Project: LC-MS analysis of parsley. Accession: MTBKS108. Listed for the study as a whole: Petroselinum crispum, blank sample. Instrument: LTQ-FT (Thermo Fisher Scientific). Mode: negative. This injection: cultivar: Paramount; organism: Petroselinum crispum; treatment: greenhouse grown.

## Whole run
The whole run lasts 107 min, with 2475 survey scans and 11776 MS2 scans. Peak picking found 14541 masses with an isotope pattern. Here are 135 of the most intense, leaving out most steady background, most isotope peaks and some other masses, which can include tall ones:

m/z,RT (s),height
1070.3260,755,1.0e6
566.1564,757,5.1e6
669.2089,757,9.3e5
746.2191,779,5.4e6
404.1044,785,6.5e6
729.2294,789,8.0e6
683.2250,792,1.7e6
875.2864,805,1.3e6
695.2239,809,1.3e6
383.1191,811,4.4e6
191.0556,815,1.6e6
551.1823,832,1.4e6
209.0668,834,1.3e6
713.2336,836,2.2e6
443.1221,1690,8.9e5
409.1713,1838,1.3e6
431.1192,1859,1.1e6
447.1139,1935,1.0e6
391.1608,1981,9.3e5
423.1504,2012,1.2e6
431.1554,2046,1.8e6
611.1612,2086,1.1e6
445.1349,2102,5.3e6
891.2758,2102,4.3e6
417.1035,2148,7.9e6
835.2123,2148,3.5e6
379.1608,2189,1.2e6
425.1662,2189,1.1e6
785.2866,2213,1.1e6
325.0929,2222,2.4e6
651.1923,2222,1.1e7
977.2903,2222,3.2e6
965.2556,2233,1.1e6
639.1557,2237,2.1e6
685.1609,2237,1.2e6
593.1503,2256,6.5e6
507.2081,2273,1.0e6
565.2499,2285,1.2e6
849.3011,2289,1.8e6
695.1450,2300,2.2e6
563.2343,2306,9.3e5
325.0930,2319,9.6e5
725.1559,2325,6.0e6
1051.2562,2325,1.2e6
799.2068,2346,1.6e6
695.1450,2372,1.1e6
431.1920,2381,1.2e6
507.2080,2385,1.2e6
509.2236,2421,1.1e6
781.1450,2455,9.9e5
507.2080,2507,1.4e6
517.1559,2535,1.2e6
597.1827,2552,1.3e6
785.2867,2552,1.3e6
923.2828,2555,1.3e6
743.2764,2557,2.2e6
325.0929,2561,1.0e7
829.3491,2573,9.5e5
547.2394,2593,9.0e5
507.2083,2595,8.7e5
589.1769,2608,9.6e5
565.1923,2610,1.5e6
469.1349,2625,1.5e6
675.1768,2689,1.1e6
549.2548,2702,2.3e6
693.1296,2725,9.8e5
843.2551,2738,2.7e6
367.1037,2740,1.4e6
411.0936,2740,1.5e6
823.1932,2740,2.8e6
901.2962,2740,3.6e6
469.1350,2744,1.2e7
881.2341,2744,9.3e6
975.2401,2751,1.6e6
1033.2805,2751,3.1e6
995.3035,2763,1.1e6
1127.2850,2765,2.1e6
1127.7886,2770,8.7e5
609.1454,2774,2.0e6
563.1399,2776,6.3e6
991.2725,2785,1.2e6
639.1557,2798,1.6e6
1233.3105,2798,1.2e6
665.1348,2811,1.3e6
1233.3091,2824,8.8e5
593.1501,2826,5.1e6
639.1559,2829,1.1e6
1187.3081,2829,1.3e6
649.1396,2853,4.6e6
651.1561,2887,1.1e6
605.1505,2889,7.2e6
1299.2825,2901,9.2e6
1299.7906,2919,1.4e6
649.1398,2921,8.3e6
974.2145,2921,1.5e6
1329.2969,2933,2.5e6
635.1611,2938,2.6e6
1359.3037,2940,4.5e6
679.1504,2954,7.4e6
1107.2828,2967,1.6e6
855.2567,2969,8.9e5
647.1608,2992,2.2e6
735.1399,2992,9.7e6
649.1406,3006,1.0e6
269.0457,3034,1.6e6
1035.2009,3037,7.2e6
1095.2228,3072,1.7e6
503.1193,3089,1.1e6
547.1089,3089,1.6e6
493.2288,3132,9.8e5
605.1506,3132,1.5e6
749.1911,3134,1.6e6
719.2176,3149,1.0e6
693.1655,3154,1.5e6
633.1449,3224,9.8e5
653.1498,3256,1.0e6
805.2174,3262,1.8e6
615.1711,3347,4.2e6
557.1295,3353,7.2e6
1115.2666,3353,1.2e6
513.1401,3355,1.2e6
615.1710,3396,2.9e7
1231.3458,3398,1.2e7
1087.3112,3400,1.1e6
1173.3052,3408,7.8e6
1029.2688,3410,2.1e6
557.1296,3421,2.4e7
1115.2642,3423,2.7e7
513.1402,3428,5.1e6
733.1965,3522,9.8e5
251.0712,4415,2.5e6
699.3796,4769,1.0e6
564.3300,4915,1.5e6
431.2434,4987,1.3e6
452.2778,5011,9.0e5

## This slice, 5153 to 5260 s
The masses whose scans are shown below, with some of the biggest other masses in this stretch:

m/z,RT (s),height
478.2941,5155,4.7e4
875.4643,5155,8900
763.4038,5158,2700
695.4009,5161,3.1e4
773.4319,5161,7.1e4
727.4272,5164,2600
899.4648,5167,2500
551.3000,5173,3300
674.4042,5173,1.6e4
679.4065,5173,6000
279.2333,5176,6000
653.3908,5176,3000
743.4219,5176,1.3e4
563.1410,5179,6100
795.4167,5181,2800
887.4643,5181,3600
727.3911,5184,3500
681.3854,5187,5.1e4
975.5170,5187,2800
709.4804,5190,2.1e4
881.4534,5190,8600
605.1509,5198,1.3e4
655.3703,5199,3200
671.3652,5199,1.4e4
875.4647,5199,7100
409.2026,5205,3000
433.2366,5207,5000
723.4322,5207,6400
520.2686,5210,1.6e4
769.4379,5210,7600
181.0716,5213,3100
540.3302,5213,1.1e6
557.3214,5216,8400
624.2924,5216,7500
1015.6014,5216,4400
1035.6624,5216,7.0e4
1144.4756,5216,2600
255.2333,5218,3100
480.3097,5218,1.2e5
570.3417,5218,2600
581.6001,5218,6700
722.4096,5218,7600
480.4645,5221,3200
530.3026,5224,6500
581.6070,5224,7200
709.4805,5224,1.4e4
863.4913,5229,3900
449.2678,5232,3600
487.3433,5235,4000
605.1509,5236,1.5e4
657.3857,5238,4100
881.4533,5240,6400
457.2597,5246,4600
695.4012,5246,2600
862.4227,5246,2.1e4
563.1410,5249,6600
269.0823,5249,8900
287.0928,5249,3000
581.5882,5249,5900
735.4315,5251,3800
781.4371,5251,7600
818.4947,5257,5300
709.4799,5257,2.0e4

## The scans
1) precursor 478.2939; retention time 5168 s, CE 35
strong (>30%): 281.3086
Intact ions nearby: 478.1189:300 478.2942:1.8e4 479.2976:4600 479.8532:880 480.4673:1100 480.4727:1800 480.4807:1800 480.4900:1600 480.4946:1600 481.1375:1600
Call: Tentatively the lipid LPE 18:1 (C23H46NO7P, [M-H]-). A better scan would help confirm this. Confidence 0.67.

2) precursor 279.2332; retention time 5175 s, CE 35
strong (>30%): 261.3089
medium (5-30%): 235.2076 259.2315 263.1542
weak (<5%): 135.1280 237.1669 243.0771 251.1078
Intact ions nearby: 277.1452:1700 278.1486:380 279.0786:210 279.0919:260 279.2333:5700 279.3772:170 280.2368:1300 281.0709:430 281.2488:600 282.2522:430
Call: Ion formula probably C18H31O2-. Much of the strong signal is not assigned to this ion.

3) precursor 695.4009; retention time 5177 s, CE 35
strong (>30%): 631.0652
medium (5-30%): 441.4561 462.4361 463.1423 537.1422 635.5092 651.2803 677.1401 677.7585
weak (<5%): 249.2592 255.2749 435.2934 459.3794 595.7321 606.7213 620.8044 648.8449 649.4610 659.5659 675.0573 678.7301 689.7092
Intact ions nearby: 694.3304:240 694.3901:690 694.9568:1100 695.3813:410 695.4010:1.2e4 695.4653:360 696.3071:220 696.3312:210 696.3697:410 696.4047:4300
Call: Ion formula probably C37H59O12-. Much of the strong signal is not assigned to this ion.

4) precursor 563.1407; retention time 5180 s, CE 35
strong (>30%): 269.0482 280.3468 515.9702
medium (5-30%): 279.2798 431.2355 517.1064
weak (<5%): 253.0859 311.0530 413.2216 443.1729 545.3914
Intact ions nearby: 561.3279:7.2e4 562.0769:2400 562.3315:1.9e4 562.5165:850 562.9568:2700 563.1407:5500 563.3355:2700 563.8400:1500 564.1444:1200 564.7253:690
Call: Ion formula probably C26H27O14-. Much of the strong signal is not assigned to this ion. The spectrum may be mixed.

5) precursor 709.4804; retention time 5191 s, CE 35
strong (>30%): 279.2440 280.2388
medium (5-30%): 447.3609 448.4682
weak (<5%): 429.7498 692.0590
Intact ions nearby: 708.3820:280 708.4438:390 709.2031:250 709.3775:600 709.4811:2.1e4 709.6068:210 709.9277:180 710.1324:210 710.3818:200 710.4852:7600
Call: Ion formula probably C40H70O8P-. A better scan would help confirm this.

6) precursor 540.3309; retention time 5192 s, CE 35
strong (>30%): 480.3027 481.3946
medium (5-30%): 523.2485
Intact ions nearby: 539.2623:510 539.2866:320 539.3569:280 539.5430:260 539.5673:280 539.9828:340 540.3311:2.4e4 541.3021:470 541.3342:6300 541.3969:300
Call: Ion formula probably C25H51NO9P-. Much of the strong signal is not assigned to this ion.

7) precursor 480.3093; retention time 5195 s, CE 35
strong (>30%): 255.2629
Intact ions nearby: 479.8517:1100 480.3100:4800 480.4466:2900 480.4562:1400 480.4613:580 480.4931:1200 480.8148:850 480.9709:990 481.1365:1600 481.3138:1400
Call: Ion formula probably C23H47NO7P-. Much of the strong signal is not assigned to this ion. The spectrum may be mixed.

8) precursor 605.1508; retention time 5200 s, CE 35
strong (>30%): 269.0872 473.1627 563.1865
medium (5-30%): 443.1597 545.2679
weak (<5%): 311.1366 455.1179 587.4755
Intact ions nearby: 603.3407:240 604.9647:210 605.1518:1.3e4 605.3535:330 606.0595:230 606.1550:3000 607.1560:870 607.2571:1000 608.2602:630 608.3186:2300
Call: Ion formula probably C28H29O15-. A better scan would help confirm this. Much of the strong signal is not assigned to this ion.

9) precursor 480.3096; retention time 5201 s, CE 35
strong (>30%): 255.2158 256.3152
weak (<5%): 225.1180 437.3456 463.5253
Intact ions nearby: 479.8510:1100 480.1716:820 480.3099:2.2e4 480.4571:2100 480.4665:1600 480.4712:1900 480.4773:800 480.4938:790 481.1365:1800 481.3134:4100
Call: Ion formula probably C23H47NO7P-. A better scan would help confirm this. Much of the strong signal is not assigned to this ion.

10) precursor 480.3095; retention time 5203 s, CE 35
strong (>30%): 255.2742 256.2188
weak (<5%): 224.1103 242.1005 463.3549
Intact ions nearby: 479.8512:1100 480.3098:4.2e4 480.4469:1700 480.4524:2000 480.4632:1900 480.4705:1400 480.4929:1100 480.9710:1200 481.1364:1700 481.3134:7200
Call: Ion formula probably C23H47NO7P-. A better scan would help confirm this. Confidence 0.71.
Candidates for C23H48NO7P [M-H]-, with the chance of each: CCCCCCCCCCCCCCCC(=O)OCC(O)COP(=O)(O)OCCN(C)C: 7%; CCCCCCCCCCCCCCCC(=O)OC(COCC)COP(=O)(O)OCCN: 4%; none of these: 89%
Peak formulas, by exact mass: 256.2188: C19H28-•

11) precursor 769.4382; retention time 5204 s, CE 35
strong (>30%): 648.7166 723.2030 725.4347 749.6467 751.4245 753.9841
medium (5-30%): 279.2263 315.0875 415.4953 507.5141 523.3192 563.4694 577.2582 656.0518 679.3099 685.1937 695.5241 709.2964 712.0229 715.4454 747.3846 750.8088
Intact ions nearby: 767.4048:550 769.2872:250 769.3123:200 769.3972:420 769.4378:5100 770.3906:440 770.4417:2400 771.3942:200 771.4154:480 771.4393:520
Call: Ion formula probably C40H65O14-. Much of the strong signal is not assigned to this ion.

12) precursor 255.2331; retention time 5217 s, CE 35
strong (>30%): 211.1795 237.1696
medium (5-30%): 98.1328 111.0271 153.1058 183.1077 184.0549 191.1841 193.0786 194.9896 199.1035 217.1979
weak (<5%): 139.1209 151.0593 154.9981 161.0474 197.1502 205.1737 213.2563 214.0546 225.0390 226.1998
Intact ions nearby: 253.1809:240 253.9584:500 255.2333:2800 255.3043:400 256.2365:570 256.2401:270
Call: Ion formula probably C16H31O2-. Much of the strong signal is not assigned to this ion.

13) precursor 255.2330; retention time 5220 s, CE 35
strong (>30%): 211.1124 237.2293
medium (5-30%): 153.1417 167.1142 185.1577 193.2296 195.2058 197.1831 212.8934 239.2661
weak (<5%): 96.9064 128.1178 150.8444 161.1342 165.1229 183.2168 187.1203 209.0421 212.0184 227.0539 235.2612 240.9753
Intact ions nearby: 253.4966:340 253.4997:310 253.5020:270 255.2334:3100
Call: Ion formula probably C16H31O2-. Much of the strong signal is not assigned to this ion.

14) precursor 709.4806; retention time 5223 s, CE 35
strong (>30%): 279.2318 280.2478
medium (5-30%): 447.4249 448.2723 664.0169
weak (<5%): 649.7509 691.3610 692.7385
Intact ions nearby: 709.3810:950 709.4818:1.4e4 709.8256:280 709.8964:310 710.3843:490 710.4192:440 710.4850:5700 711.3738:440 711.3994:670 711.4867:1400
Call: Likely formula C40H71O8P ([M-H]-, ion C40H70O8P-). Confidence 0.74.
Candidates for C40H71O8P [M-H]-, with the chance of each: CCCCC=CCC=CCCCCCCCC(=O)OCC(COP(=O)(O)OCC)OC(=O)CCCCCCCC=CCC=CCCCCC: 11%; CCCCCC=CCC=CCCCCCCCC(=O)OCC(COP(=O)(O)OC)OC(=O)CCCCCCCC=CCC=CCCCCC: 5%; CCCC=CCC=CCCCCCCCC(=O)OCC(COP(=O)(O)OCCC)OC(=O)CCCCCCCC=CCC=CCCCCC: 4%; none of these: 80%
Peak formulas, by exact mass: 279.2318: C18H31O2-

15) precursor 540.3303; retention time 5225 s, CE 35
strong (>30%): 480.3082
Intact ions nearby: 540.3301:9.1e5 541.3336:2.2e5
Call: Ion formula probably C25H51NO9P-. A better scan would help confirm this. Confidence 0.81.
Peak formulas, by exact mass: 480.3082: C23H47NO7P- (C2H4O2 lost)

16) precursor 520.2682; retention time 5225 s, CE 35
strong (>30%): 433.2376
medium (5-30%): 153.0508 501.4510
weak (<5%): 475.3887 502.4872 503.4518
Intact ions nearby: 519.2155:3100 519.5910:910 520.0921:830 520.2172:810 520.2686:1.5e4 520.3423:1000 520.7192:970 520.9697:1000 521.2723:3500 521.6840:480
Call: Tentatively the lipid LPS 18:2 (C24H44NO9P, [M-H]-). Confidence 0.69.
Peak formulas, by exact mass: 433.2376: C21H38O7P- (C3H5NO2 lost)

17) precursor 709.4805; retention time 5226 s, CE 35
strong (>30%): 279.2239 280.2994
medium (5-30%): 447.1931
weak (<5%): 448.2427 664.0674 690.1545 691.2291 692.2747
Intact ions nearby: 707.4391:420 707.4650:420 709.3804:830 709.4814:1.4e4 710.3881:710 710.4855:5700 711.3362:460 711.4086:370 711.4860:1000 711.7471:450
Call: Probably PA 37:4, C40H71O8P, as [M-H]-. Confidence 0.79.

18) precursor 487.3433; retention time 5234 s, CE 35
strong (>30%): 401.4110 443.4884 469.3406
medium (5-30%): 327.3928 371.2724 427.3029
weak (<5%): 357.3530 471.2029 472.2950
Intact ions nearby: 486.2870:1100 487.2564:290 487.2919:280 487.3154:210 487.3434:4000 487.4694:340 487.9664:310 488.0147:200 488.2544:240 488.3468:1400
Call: Ion formula probably C30H47O5-. Much of the strong signal is not assigned to this ion.

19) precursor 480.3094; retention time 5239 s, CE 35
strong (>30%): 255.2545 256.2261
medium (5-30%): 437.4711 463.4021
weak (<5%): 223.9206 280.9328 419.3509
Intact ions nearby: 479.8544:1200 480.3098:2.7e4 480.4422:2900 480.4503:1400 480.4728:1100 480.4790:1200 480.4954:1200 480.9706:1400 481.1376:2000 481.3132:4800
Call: This mass peaks at the same time as that of scan 15, which has this ion among its fragments, so it may be a piece broken off in the ion source. Going by this scan only: Ion formula probably C23H47NO7P-. A better scan would help confirm this.

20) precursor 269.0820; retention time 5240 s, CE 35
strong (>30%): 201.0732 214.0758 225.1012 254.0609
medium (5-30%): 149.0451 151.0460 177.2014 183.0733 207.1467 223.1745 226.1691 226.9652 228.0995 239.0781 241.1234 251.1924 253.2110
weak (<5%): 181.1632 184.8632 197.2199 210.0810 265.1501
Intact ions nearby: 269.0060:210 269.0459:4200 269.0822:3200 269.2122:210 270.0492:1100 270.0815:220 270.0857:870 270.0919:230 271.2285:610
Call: Ion formula probably C16H13O4-. Much of the strong signal is not assigned to this ion. The spectrum may be mixed.

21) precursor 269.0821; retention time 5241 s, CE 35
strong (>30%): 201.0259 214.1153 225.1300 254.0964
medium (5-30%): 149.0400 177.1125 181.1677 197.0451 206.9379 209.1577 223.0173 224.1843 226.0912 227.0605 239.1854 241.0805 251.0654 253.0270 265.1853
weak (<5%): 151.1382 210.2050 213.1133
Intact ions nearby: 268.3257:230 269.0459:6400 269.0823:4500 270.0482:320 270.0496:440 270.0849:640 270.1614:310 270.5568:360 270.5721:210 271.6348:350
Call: Ion formula probably C16H13O4-. A better scan would help confirm this. Much of the strong signal is not assigned to this ion. The spectrum may be mixed.

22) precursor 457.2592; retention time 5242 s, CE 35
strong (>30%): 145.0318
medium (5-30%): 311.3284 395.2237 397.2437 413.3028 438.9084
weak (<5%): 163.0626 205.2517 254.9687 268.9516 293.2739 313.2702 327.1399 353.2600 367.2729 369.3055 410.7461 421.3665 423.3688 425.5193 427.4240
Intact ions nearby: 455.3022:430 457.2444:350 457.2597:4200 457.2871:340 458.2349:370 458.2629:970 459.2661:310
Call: Ion formula probably C27H37O6-. Much of the strong signal is not assigned to this ion.

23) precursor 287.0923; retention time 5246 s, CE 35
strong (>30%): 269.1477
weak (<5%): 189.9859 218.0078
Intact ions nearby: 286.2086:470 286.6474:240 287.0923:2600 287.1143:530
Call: Ion formula probably C16H15O5-. Another ion of the same compound would help confirm this. Much of the strong signal is not assigned to this ion.

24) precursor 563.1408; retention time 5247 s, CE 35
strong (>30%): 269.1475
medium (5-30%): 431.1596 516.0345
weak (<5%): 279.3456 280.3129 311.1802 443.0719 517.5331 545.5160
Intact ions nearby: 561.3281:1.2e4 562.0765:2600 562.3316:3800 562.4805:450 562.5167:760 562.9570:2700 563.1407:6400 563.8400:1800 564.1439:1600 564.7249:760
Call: Ion formula probably C26H27O14-. A better scan would help confirm this. Much of the strong signal is not assigned to this ion.

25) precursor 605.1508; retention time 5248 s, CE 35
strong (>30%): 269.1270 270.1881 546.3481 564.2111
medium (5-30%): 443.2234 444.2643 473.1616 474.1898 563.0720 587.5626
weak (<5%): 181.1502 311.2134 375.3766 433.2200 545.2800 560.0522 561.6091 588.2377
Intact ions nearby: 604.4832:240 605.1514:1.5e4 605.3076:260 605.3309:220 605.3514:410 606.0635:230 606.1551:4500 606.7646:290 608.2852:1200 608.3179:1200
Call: Ion formula probably C28H29O15-. A better scan would help confirm this. Much of the strong signal is not assigned to this ion.

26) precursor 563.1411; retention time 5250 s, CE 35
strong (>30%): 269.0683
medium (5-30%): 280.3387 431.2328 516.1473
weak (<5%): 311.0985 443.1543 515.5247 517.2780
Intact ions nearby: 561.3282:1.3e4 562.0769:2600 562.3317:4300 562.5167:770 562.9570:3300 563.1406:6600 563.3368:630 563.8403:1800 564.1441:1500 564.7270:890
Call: Ion formula probably C26H27O14-. A better scan would help confirm this. The spectrum may be mixed.

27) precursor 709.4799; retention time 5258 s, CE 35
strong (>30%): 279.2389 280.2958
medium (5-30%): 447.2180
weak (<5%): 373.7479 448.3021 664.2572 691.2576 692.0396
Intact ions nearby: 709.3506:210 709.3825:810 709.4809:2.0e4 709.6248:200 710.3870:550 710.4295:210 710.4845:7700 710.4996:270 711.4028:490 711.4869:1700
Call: Ion formula probably C40H70O8P-. A better scan would help confirm this. Much of the strong signal is not assigned to this ion.

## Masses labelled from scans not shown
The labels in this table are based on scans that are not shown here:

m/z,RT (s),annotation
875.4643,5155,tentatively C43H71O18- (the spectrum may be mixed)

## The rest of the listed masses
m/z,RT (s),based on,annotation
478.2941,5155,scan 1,"tentatively LPE 18:1, C23H46NO7P [M-H]-"
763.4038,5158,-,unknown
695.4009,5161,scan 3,tentatively C37H59O12- (the spectrum may be mixed)
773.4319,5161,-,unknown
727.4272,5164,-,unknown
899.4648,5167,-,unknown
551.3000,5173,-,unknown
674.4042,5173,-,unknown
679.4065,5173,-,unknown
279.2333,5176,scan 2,tentatively C18H31O2- (the spectrum may be mixed)
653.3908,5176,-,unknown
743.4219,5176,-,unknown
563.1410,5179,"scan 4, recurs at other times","tentatively C26H27O14- (the spectrum may be mixed) (perhaps background, or a peak's tail)"
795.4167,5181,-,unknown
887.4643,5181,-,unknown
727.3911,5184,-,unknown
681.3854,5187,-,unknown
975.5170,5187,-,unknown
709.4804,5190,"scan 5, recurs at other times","tentatively C40H70O8P- (perhaps background, or a peak's tail)"
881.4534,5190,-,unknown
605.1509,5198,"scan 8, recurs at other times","tentatively C28H29O15- (the spectrum may be mixed) (perhaps background, or a peak's tail)"
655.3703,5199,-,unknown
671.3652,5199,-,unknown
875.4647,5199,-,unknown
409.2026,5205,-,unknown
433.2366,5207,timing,probably an in-source fragment of the molecule that gives 520.2686 (tentatively LPS 18:2)
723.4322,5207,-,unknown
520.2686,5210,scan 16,"tentatively LPS 18:2, C24H44NO9P [M-H]-"
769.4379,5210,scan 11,tentatively C40H65O14- (the spectrum may be mixed)
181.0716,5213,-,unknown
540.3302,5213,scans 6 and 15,tentatively C25H51NO9P- (the spectrum may be mixed)
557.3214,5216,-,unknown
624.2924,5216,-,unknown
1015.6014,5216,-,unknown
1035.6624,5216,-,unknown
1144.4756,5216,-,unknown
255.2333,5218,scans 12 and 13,tentatively C16H31O2- (the spectrum may be mixed)
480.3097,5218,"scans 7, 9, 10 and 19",tentatively C23H47NO7P- (the spectrum may be mixed)
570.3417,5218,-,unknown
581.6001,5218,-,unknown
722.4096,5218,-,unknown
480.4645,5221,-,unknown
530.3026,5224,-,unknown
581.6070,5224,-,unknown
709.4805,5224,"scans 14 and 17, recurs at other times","likely PA 37:4, C40H71O8P [M-H]- (perhaps background, or a peak's tail)"
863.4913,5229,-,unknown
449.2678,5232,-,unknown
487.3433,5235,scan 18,tentatively C30H47O5- (the spectrum may be mixed)
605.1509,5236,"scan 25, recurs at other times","tentatively C28H29O15- (the spectrum may be mixed) (perhaps background, or a peak's tail)"
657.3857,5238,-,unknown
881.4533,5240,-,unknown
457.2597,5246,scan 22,tentatively C27H37O6- (the spectrum may be mixed)
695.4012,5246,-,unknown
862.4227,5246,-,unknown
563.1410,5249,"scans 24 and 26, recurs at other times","tentatively C26H27O14- (the spectrum may be mixed) (perhaps background, or a peak's tail)"
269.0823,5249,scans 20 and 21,tentatively C16H13O4- (the spectrum may be mixed)
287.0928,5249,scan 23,tentatively C16H15O5- (the spectrum may be mixed)
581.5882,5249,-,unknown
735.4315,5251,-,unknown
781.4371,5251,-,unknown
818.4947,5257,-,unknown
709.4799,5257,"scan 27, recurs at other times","tentatively C40H70O8P- (the spectrum may be mixed) (perhaps background, or a peak's tail)"

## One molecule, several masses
- At 5210 s, 2 masses probably come from one molecule, tentatively LPS 18:2 (C24H44NO9P): 520.2686 [M-H]- and 433.2366 fragment.